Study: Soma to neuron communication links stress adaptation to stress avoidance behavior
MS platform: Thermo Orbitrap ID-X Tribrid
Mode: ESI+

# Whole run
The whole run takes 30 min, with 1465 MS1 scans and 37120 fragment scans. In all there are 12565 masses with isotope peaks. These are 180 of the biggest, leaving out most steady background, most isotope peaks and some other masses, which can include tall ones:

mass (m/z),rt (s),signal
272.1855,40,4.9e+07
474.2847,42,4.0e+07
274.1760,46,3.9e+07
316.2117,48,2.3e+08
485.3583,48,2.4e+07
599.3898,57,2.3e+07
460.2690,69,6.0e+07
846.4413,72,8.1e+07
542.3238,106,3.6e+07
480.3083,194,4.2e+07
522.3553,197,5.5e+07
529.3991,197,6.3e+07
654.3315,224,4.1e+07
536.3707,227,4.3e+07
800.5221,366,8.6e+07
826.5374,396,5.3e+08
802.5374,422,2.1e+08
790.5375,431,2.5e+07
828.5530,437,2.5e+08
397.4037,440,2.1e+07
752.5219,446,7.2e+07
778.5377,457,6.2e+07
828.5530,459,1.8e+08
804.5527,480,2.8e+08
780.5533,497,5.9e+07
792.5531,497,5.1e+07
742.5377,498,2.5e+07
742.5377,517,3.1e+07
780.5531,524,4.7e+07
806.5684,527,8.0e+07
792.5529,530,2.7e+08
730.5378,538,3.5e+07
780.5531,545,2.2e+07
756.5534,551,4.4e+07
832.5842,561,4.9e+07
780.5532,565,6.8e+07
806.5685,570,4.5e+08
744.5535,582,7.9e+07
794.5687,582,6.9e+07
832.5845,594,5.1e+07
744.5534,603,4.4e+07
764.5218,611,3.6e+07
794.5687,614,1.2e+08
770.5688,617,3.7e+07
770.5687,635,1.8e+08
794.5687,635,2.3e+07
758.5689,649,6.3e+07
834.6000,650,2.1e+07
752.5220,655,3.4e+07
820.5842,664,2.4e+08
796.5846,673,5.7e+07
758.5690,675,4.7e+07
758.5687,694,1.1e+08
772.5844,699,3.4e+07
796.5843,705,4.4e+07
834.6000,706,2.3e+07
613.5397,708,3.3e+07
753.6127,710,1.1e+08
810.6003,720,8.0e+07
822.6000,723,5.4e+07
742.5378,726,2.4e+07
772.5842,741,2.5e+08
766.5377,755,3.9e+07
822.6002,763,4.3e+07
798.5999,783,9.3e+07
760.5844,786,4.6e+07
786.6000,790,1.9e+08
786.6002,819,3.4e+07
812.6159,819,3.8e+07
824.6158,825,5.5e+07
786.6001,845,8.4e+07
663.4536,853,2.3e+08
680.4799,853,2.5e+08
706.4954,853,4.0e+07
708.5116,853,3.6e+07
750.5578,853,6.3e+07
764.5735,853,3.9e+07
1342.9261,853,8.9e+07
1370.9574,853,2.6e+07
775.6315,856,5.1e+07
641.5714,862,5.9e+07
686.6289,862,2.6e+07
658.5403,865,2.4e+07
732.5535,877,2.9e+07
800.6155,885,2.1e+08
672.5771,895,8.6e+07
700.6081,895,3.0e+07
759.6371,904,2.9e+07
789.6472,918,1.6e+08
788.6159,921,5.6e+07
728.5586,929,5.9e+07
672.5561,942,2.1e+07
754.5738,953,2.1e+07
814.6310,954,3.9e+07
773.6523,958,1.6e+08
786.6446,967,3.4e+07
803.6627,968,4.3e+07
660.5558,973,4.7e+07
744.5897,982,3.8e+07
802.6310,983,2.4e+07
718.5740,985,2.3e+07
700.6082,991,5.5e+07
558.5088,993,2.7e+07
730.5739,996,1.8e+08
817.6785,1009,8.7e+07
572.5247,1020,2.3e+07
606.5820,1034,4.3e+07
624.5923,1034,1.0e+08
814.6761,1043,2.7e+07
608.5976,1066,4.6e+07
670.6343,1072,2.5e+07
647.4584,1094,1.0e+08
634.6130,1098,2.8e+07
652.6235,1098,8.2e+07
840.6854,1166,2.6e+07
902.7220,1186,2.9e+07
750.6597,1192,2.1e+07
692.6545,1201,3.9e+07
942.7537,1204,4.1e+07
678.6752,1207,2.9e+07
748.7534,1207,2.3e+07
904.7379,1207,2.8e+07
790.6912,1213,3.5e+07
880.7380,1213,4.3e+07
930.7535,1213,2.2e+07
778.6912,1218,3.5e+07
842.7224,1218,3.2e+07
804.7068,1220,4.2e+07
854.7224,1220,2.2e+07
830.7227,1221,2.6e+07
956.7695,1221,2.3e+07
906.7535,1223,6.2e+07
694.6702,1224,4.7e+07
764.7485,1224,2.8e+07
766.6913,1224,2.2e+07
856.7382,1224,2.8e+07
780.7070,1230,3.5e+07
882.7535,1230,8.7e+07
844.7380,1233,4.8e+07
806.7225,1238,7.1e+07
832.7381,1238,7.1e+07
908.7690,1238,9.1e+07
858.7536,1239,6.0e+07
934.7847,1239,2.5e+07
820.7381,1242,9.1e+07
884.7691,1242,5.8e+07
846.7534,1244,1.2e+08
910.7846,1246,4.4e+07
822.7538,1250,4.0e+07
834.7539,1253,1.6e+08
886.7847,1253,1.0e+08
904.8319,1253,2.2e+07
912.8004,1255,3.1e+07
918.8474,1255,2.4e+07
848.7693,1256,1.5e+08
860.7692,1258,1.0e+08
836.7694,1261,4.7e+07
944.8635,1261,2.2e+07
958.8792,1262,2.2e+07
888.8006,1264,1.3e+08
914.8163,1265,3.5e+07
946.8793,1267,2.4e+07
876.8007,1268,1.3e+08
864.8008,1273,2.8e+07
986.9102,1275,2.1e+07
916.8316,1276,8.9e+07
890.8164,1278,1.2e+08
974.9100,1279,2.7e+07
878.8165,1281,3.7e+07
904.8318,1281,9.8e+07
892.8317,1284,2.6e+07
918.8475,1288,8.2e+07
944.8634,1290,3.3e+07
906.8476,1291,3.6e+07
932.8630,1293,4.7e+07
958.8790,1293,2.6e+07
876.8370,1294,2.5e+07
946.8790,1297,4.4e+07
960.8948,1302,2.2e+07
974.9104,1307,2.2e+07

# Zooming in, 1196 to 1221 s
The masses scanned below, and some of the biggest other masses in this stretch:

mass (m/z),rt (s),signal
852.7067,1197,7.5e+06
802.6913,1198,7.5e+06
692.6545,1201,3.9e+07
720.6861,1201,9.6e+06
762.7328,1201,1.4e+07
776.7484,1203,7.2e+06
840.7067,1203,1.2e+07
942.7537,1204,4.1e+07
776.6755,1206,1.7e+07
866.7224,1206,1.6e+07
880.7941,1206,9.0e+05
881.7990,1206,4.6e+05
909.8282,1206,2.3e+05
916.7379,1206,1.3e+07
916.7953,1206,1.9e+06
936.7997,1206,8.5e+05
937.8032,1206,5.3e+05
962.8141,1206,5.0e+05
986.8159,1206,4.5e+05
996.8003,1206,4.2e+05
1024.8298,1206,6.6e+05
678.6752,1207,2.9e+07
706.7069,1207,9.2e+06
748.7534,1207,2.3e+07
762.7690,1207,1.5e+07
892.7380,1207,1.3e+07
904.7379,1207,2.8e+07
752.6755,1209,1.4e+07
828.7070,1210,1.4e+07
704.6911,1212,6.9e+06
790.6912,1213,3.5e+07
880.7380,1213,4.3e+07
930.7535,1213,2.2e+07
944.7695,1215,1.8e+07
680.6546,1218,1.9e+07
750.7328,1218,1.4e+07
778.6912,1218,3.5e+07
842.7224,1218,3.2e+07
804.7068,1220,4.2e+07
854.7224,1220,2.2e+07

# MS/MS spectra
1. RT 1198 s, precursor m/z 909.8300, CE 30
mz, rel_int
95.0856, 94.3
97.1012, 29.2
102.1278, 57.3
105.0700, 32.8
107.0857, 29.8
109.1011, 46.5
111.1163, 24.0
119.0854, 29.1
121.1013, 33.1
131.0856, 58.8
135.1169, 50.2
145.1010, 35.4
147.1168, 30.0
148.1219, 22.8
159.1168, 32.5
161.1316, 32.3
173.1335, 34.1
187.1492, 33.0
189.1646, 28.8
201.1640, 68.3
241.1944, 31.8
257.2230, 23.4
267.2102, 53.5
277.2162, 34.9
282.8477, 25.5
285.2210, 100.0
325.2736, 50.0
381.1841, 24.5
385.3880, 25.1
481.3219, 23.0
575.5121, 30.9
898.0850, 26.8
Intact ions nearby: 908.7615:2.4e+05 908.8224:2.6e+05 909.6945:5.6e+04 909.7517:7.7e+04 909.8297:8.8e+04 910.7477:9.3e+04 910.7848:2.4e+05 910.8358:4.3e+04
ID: Fragments with one fitting formula: 159.1168 C12H15+, 147.1168 C11H15+, 145.1010 C11H13+, 135.1169 C10H15+, 131.0856 C10H11+, 121.1013 C9H13+, 119.0854 C9H11+, 111.1163 C8H15+, 109.1011 C8H13+, 107.0857 C8H11+, 105.0700 C8H9+, 102.1278 C6H16N+, 97.1012 C7H13+, 95.0856 C7H11+. No confident formula. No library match. The spectrum may be mixed.

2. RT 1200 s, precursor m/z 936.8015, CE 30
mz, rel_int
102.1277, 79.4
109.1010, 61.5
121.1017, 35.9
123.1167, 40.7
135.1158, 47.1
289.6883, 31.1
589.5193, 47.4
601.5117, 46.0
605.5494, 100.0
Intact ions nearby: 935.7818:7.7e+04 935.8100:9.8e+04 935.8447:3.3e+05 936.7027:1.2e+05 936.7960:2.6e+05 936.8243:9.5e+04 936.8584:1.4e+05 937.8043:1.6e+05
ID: The ion is C60H106NO6+. Likely class: Glycerolipids.
Annotated peaks: m/z 605.5494 C39H73O4+; m/z 589.5193 C38H69O4+; m/z 135.1158 C10H15+; m/z 123.1167 C9H15+; m/z 121.1017 C9H13+; m/z 109.1010 C8H13+

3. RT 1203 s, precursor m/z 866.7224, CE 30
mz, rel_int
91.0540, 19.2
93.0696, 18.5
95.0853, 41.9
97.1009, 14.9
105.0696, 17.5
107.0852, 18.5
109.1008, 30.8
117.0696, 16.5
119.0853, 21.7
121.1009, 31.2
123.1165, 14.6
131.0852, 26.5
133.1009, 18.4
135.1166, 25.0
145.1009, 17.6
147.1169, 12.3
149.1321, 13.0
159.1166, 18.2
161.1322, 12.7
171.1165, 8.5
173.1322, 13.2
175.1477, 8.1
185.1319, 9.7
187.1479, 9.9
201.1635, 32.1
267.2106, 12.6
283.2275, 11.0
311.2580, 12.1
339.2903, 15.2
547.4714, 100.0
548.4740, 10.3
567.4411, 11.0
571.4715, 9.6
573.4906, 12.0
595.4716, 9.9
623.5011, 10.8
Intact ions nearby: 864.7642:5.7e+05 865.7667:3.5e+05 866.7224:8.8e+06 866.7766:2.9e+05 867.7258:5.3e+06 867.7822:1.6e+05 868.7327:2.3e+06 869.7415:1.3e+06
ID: [M+NH4]+ of TG 52:7, C55H92O6 (rule-based lipid annotation).
Annotated peaks: m/z 623.5011 C41H67O4+; m/z 595.4716 C39H63O4+; m/z 573.4906 C40H63NO+•; m/z 571.4715 C37H63O4+; m/z 567.4411 C37H59O4+; m/z 547.4714 C35H63O4+; m/z 311.2580 C19H35O3+; m/z 267.2106 C20H27+; m/z 201.1635 C15H21+; m/z 187.1479 C14H19+; m/z 185.1319 C14H17+; m/z 175.1477 C13H19+; m/z 173.1322 C13H17+; m/z 171.1165 C13H15+; m/z 161.1322 C12H17+; m/z 159.1166 C12H15+; m/z 149.1321 C11H17+; m/z 147.1169 C11H15+; m/z 145.1009 C11H13+; m/z 135.1166 C10H15+; m/z 133.1009 C10H13+; m/z 131.0852 C10H11+; m/z 123.1165 C9H15+; m/z 121.1009 C9H13+; m/z 119.0853 C9H11+; m/z 117.0696 C9H9+; m/z 109.1008 C8H13+; m/z 107.0852 C8H11+; m/z 105.0696 C8H9+; m/z 97.1009 C7H13+; m/z 95.0853 C7H11+; m/z 93.0696 C7H9+; m/z 91.0540 C7H7+

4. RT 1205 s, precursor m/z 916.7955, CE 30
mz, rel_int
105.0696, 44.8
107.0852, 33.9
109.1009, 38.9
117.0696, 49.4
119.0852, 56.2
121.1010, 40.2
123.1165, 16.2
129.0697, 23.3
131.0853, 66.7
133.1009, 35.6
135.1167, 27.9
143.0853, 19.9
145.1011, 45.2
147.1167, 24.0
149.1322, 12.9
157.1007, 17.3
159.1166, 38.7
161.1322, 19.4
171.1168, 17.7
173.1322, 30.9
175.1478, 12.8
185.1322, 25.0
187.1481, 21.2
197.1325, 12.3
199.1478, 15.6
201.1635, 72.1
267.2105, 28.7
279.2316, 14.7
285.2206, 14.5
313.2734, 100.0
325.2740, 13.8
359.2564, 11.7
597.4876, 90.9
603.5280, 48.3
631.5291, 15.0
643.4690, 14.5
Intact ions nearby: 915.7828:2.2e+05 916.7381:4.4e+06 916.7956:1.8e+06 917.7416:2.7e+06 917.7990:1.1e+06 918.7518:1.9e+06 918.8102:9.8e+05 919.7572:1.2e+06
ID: Tentative composition C57H106NO7+. The spectrum may be mixed.
Annotated peaks: m/z 631.5291 C40H71O5+; m/z 359.2564 C23H35O3+; m/z 313.2734 C19H37O3+; m/z 285.2206 C20H29O+; m/z 279.2316 C18H31O2+; m/z 267.2105 C20H27+; m/z 201.1635 C15H21+; m/z 199.1478 C15H19+; m/z 197.1325 C15H17+; m/z 187.1481 C14H19+; m/z 185.1322 C14H17+; m/z 175.1478 C13H19+; m/z 173.1322 C13H17+; m/z 171.1168 C13H15+; m/z 161.1322 C12H17+; m/z 159.1166 C12H15+; m/z 157.1007 C12H13+; m/z 149.1322 C11H17+; m/z 147.1167 C11H15+; m/z 145.1011 C11H13+; m/z 143.0853 C11H11+; m/z 135.1167 C10H15+; m/z 133.1009 C10H13+; m/z 131.0853 C10H11+; m/z 129.0697 C10H9+; m/z 123.1165 C9H15+; m/z 121.1010 C9H13+; m/z 119.0852 C9H11+; m/z 117.0696 C9H9+; m/z 109.1009 C8H13+; m/z 107.0852 C8H11+; m/z 105.0696 C8H9+

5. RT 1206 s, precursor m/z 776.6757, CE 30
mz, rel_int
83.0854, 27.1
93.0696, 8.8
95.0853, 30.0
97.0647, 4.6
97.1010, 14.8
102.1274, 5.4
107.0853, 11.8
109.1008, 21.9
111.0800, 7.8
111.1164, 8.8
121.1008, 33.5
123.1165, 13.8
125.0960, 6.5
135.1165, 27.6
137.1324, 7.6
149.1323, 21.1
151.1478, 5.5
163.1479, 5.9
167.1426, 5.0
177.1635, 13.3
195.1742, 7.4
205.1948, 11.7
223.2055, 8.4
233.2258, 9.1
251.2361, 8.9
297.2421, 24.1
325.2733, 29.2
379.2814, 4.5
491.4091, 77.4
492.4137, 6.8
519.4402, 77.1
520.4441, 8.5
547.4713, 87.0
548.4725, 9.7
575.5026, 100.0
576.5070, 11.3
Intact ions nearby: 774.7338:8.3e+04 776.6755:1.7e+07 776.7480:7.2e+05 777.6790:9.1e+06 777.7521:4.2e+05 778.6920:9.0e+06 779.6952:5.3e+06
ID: triacylglycerol; TG 45:3; C48H86O6; [M+NH4]+.
Annotated peaks: m/z 575.5026 C37H67O4+; m/z 547.4713 C35H63O4+; m/z 519.4402 C33H59O4+; m/z 491.4091 C31H55O4+; m/z 325.2733 C20H37O3+; m/z 297.2421 C18H33O3+; m/z 251.2361 C17H31O+; m/z 233.2258 C17H29+; m/z 223.2055 C15H27O+; m/z 205.1948 C15H25+; m/z 195.1742 C13H23O+; m/z 177.1635 C13H21+; m/z 167.1426 C11H19O+; m/z 163.1479 C12H19+; m/z 151.1478 C11H19+; m/z 149.1323 C11H17+; m/z 137.1324 C10H17+; m/z 135.1165 C10H15+; m/z 125.0960 C8H13O+; m/z 123.1165 C9H15+; m/z 121.1008 C9H13+; m/z 111.1164 C8H15+; m/z 111.0800 C7H11O+; m/z 109.1008 C8H13+; m/z 107.0853 C8H11+; m/z 102.1274 C6H16N+; m/z 97.1010 C7H13+; m/z 97.0647 C6H9O+; m/z 95.0853 C7H11+; m/z 93.0696 C7H9+; m/z 83.0854 C6H11+

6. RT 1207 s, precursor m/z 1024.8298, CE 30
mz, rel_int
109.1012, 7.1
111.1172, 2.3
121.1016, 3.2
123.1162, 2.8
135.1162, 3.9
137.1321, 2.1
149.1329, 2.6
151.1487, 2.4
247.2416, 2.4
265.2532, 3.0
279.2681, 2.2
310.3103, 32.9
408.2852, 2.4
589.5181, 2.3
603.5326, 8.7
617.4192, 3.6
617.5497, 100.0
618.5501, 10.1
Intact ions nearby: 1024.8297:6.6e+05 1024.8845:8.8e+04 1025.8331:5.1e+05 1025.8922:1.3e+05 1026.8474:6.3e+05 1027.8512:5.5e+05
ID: Likely formula C60H114NO9P ([M+H]+, ion C60H115NO9P+).
Possible structures for C60H114NO9P [M+H]+ (probability): CCCCCCCCC=CCCCCCCCC(=O)OC(COC(=O)CCCCCCCC=CCCCCCCCCC)COP(=O)(O)OCCNC(=O)CCCCCCCCCCCCCCCCC (in silico) 0.06; CCCCCCCCC=CCCCCCCCC(=O)OCC(COP(=O)(O)OCCNC(=O)CCCCCCCCCCCCCCCCC)OC(=O)CCCCCCCC=CCCCCCCCCC (in silico) 0.05; other 0.89
Annotated peaks: m/z 617.5497 C40H73O4+; m/z 603.5326 C39H71O4+; m/z 310.3103 C20H40NO+; m/z 109.1012 C8H13+

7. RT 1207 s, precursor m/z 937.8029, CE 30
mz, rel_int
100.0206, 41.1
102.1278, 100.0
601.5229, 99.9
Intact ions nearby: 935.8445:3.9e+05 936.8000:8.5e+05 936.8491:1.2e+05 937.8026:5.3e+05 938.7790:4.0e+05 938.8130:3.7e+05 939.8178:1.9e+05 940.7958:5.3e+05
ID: Tentative composition C60H106NO6+. The selected precursor is its M+1 isotope peak.

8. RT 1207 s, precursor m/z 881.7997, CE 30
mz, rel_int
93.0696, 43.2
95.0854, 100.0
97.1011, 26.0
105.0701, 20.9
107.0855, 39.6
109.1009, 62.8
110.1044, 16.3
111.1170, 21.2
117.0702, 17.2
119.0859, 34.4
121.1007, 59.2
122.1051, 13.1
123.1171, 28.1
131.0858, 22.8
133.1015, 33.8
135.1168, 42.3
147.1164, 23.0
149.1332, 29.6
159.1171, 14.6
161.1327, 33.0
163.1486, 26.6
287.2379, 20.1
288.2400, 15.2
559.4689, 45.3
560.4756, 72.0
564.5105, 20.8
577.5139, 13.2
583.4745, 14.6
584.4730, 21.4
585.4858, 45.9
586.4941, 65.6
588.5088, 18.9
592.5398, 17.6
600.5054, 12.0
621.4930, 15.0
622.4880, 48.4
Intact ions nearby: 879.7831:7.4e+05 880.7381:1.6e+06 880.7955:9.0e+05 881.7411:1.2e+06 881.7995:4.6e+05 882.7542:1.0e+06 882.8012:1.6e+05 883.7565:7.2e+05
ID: Fragments with one fitting formula: 147.1164 C11H15+, 135.1168 C10H15+, 121.1007 C9H13+, 111.1170 C8H15+, 109.1009 C8H13+, 107.0855 C8H11+, 105.0701 C8H9+, 97.1011 C7H13+, 95.0854 C7H11+, 93.0696 C7H9+. No confident formula. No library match. The spectrum may be mixed.

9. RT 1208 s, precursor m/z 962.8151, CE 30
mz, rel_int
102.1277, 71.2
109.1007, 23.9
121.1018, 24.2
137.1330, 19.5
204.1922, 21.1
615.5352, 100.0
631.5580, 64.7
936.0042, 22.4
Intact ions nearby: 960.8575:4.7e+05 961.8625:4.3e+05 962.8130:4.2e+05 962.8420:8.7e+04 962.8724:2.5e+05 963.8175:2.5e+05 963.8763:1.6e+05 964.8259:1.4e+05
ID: Tentative composition C62H108NO6+.
Annotated peaks: m/z 615.5352 C43H69NO+•; m/z 137.1330 C10H17+; m/z 121.1018 C9H13+; m/z 109.1007 C8H13+

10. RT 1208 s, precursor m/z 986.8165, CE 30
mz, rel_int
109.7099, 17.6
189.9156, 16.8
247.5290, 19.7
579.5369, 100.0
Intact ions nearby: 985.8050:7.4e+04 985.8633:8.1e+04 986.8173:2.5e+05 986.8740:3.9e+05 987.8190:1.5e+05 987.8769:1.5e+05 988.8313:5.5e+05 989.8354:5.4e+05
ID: Tentative composition C62H109NNaO6+. This ion alone may not settle the call. The spectrum may be mixed.
Annotated peaks: m/z 579.5369 C40H69NO+•

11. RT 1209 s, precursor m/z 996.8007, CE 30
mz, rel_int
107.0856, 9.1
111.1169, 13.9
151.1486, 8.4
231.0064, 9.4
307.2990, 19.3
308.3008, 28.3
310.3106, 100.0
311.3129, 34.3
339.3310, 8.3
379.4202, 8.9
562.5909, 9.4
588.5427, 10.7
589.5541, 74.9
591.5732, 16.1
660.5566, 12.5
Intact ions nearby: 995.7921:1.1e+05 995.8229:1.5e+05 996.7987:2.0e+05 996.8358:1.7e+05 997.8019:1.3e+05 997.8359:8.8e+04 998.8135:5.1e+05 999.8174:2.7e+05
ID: Tentative composition C63H107NNaO6+. This ion alone may not settle the call.
Annotated peaks: m/z 660.5566 C41H74NO5+; m/z 591.5732 C42H73N+•; m/z 589.5541 C39H73O3+; m/z 562.5909 C38H76NO+; m/z 310.3106 C20H40NO+; m/z 307.2990 C21H39O+; m/z 151.1486 C11H19+; m/z 111.1169 C8H15+; m/z 107.0856 C8H11+

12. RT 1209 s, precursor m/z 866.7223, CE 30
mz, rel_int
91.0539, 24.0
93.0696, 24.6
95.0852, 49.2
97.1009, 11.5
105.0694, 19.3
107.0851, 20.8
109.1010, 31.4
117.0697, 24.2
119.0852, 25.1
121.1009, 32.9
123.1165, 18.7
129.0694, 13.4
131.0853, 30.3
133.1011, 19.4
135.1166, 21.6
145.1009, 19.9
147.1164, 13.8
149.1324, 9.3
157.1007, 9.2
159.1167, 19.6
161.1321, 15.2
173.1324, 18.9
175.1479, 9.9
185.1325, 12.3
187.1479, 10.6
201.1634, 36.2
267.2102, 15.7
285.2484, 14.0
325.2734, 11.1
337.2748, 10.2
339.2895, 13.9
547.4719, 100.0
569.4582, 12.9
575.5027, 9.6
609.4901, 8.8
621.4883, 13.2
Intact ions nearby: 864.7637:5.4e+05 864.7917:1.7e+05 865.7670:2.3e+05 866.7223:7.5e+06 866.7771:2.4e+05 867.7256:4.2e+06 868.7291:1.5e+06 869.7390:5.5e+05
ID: [M+NH4]+ of TG 52:7, C55H92O6 (rule-based lipid annotation).
Annotated peaks: m/z 575.5027 C37H67O4+; m/z 547.4719 C35H63O4+; m/z 339.2895 C21H39O3+; m/z 337.2748 C24H35N+•; m/z 325.2734 C20H37O3+; m/z 267.2102 C20H27+; m/z 201.1634 C15H21+; m/z 187.1479 C14H19+; m/z 185.1325 C14H17+; m/z 175.1479 C13H19+; m/z 173.1324 C13H17+; m/z 161.1321 C12H17+; m/z 159.1167 C12H15+; m/z 157.1007 C12H13+; m/z 149.1324 C11H17+; m/z 147.1164 C11H15+; m/z 145.1009 C11H13+; m/z 135.1166 C10H15+; m/z 133.1011 C10H13+; m/z 131.0853 C10H11+; m/z 129.0694 C10H9+; m/z 123.1165 C9H15+; m/z 121.1009 C9H13+; m/z 119.0852 C9H11+; m/z 117.0697 C9H9+; m/z 109.1010 C8H13+; m/z 107.0851 C8H11+; m/z 105.0694 C8H9+; m/z 97.1009 C7H13+; m/z 95.0852 C7H11+; m/z 93.0696 C7H9+; m/z 91.0539 C7H7+

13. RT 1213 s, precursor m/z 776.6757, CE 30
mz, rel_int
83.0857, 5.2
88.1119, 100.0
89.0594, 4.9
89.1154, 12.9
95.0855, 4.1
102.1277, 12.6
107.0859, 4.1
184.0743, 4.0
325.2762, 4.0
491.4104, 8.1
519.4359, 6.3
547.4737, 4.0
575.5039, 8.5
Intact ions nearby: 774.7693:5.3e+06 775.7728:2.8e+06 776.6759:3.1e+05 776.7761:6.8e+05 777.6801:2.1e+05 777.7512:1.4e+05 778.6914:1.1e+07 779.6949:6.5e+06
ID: Tentative composition C48H90NO6+. Likely class: Glycerolipids. The spectrum may be mixed.
Annotated peaks: m/z 107.0859 C8H11+; m/z 95.0855 C7H11+; m/z 83.0857 C6H11+

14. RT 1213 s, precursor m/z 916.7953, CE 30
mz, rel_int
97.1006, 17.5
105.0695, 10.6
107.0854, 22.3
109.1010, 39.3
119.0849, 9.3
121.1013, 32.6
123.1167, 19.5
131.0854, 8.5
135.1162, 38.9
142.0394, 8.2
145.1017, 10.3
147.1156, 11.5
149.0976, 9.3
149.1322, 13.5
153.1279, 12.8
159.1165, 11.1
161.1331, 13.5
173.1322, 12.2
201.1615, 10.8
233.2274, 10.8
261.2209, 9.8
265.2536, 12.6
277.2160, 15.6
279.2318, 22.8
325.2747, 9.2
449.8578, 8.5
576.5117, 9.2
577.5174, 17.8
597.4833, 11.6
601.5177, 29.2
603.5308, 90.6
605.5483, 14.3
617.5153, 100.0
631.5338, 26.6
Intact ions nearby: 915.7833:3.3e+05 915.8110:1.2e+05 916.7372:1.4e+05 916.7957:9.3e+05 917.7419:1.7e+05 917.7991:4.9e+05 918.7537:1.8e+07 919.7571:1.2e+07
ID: Tentative composition C57H106NO7+.
Annotated peaks: m/z 605.5483 C39H73O4+; m/z 601.5177 C39H69O4+; m/z 577.5174 C37H69O4+; m/z 279.2318 C18H31O2+; m/z 277.2160 C18H29O2+; m/z 261.2209 C18H29O+; m/z 173.1322 C13H17+; m/z 161.1331 C12H17+; m/z 159.1165 C12H15+; m/z 153.1279 C10H17O+; m/z 149.1322 C11H17+; m/z 147.1156 C11H15+; m/z 145.1017 C11H13+; m/z 135.1162 C10H15+; m/z 131.0854 C10H11+; m/z 123.1167 C9H15+; m/z 121.1013 C9H13+; m/z 119.0849 C9H11+; m/z 109.1010 C8H13+; m/z 107.0854 C8H11+; m/z 105.0695 C8H9+; m/z 97.1006 C7H13+

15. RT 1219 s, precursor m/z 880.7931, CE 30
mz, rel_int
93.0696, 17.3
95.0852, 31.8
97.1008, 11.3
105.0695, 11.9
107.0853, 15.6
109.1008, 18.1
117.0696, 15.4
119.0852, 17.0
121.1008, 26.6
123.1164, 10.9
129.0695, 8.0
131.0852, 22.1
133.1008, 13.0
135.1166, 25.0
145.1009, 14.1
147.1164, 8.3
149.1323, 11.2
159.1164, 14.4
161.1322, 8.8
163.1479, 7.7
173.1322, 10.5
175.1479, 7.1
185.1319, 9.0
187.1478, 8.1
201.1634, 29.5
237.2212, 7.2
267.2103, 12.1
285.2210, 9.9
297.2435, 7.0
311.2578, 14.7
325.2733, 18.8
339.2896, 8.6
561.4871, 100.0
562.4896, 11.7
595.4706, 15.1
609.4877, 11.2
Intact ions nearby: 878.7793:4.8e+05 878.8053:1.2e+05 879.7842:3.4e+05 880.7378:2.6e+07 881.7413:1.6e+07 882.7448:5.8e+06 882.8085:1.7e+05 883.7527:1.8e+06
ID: Fragments with one fitting formula: 173.1322 C13H17+, 163.1479 C12H19+, 161.1322 C12H17+, 159.1164 C12H15+, 149.1323 C11H17+, 147.1164 C11H15+, 145.1009 C11H13+, 135.1166 C10H15+, 133.1008 C10H13+, 131.0852 C10H11+, 129.0695 C10H9+, 123.1164 C9H15+, 121.1008 C9H13+, 119.0852 C9H11+, 117.0696 C9H9+, 109.1008 C8H13+, 107.0853 C8H11+, 105.0695 C8H9+, 97.1008 C7H13+, 95.0852 C7H11+, 93.0696 C7H9+. No confident formula. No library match. The spectrum may be mixed.

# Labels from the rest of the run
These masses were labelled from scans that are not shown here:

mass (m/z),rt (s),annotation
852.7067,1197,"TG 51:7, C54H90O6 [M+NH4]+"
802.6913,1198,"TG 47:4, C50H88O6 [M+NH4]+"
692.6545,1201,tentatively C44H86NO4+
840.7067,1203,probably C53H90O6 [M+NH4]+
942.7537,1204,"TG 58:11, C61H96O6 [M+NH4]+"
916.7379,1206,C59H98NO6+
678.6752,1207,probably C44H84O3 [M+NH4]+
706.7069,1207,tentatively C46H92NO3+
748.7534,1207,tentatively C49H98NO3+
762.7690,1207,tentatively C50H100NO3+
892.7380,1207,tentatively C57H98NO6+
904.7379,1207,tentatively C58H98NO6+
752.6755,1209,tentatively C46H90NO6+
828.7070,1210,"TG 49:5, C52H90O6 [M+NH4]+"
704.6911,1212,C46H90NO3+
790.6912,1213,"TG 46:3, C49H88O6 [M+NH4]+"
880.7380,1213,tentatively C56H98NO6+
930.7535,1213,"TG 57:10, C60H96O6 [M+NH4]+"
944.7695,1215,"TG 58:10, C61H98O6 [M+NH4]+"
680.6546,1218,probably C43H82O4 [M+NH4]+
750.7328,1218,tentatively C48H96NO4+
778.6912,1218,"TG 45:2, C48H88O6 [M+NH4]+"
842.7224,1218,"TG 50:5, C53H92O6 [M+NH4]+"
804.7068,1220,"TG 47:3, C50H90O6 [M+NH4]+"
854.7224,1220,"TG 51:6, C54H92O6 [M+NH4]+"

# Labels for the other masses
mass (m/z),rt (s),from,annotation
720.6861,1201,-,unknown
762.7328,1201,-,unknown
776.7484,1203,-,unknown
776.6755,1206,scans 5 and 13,"TG 45:3, C48H86O6 [M+NH4]+"
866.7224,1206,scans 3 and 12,"TG 52:7, C55H92O6 [M+NH4]+"
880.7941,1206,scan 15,unknown
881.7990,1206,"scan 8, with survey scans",probably an isotope peak of 880.7941
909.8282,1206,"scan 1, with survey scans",probably an isotope peak of 906.8110
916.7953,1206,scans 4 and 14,tentatively C57H106NO7+ (the spectrum may be mixed)
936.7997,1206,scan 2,C60H106NO6+
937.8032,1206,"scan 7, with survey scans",probably an isotope peak of 936.7997
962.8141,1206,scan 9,tentatively C62H108NO6+
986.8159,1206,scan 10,tentatively C62H109NNaO6+ (the spectrum may be mixed)
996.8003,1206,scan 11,tentatively C63H107NNaO6+
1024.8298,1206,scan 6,probably C60H114NO9P [M+H]+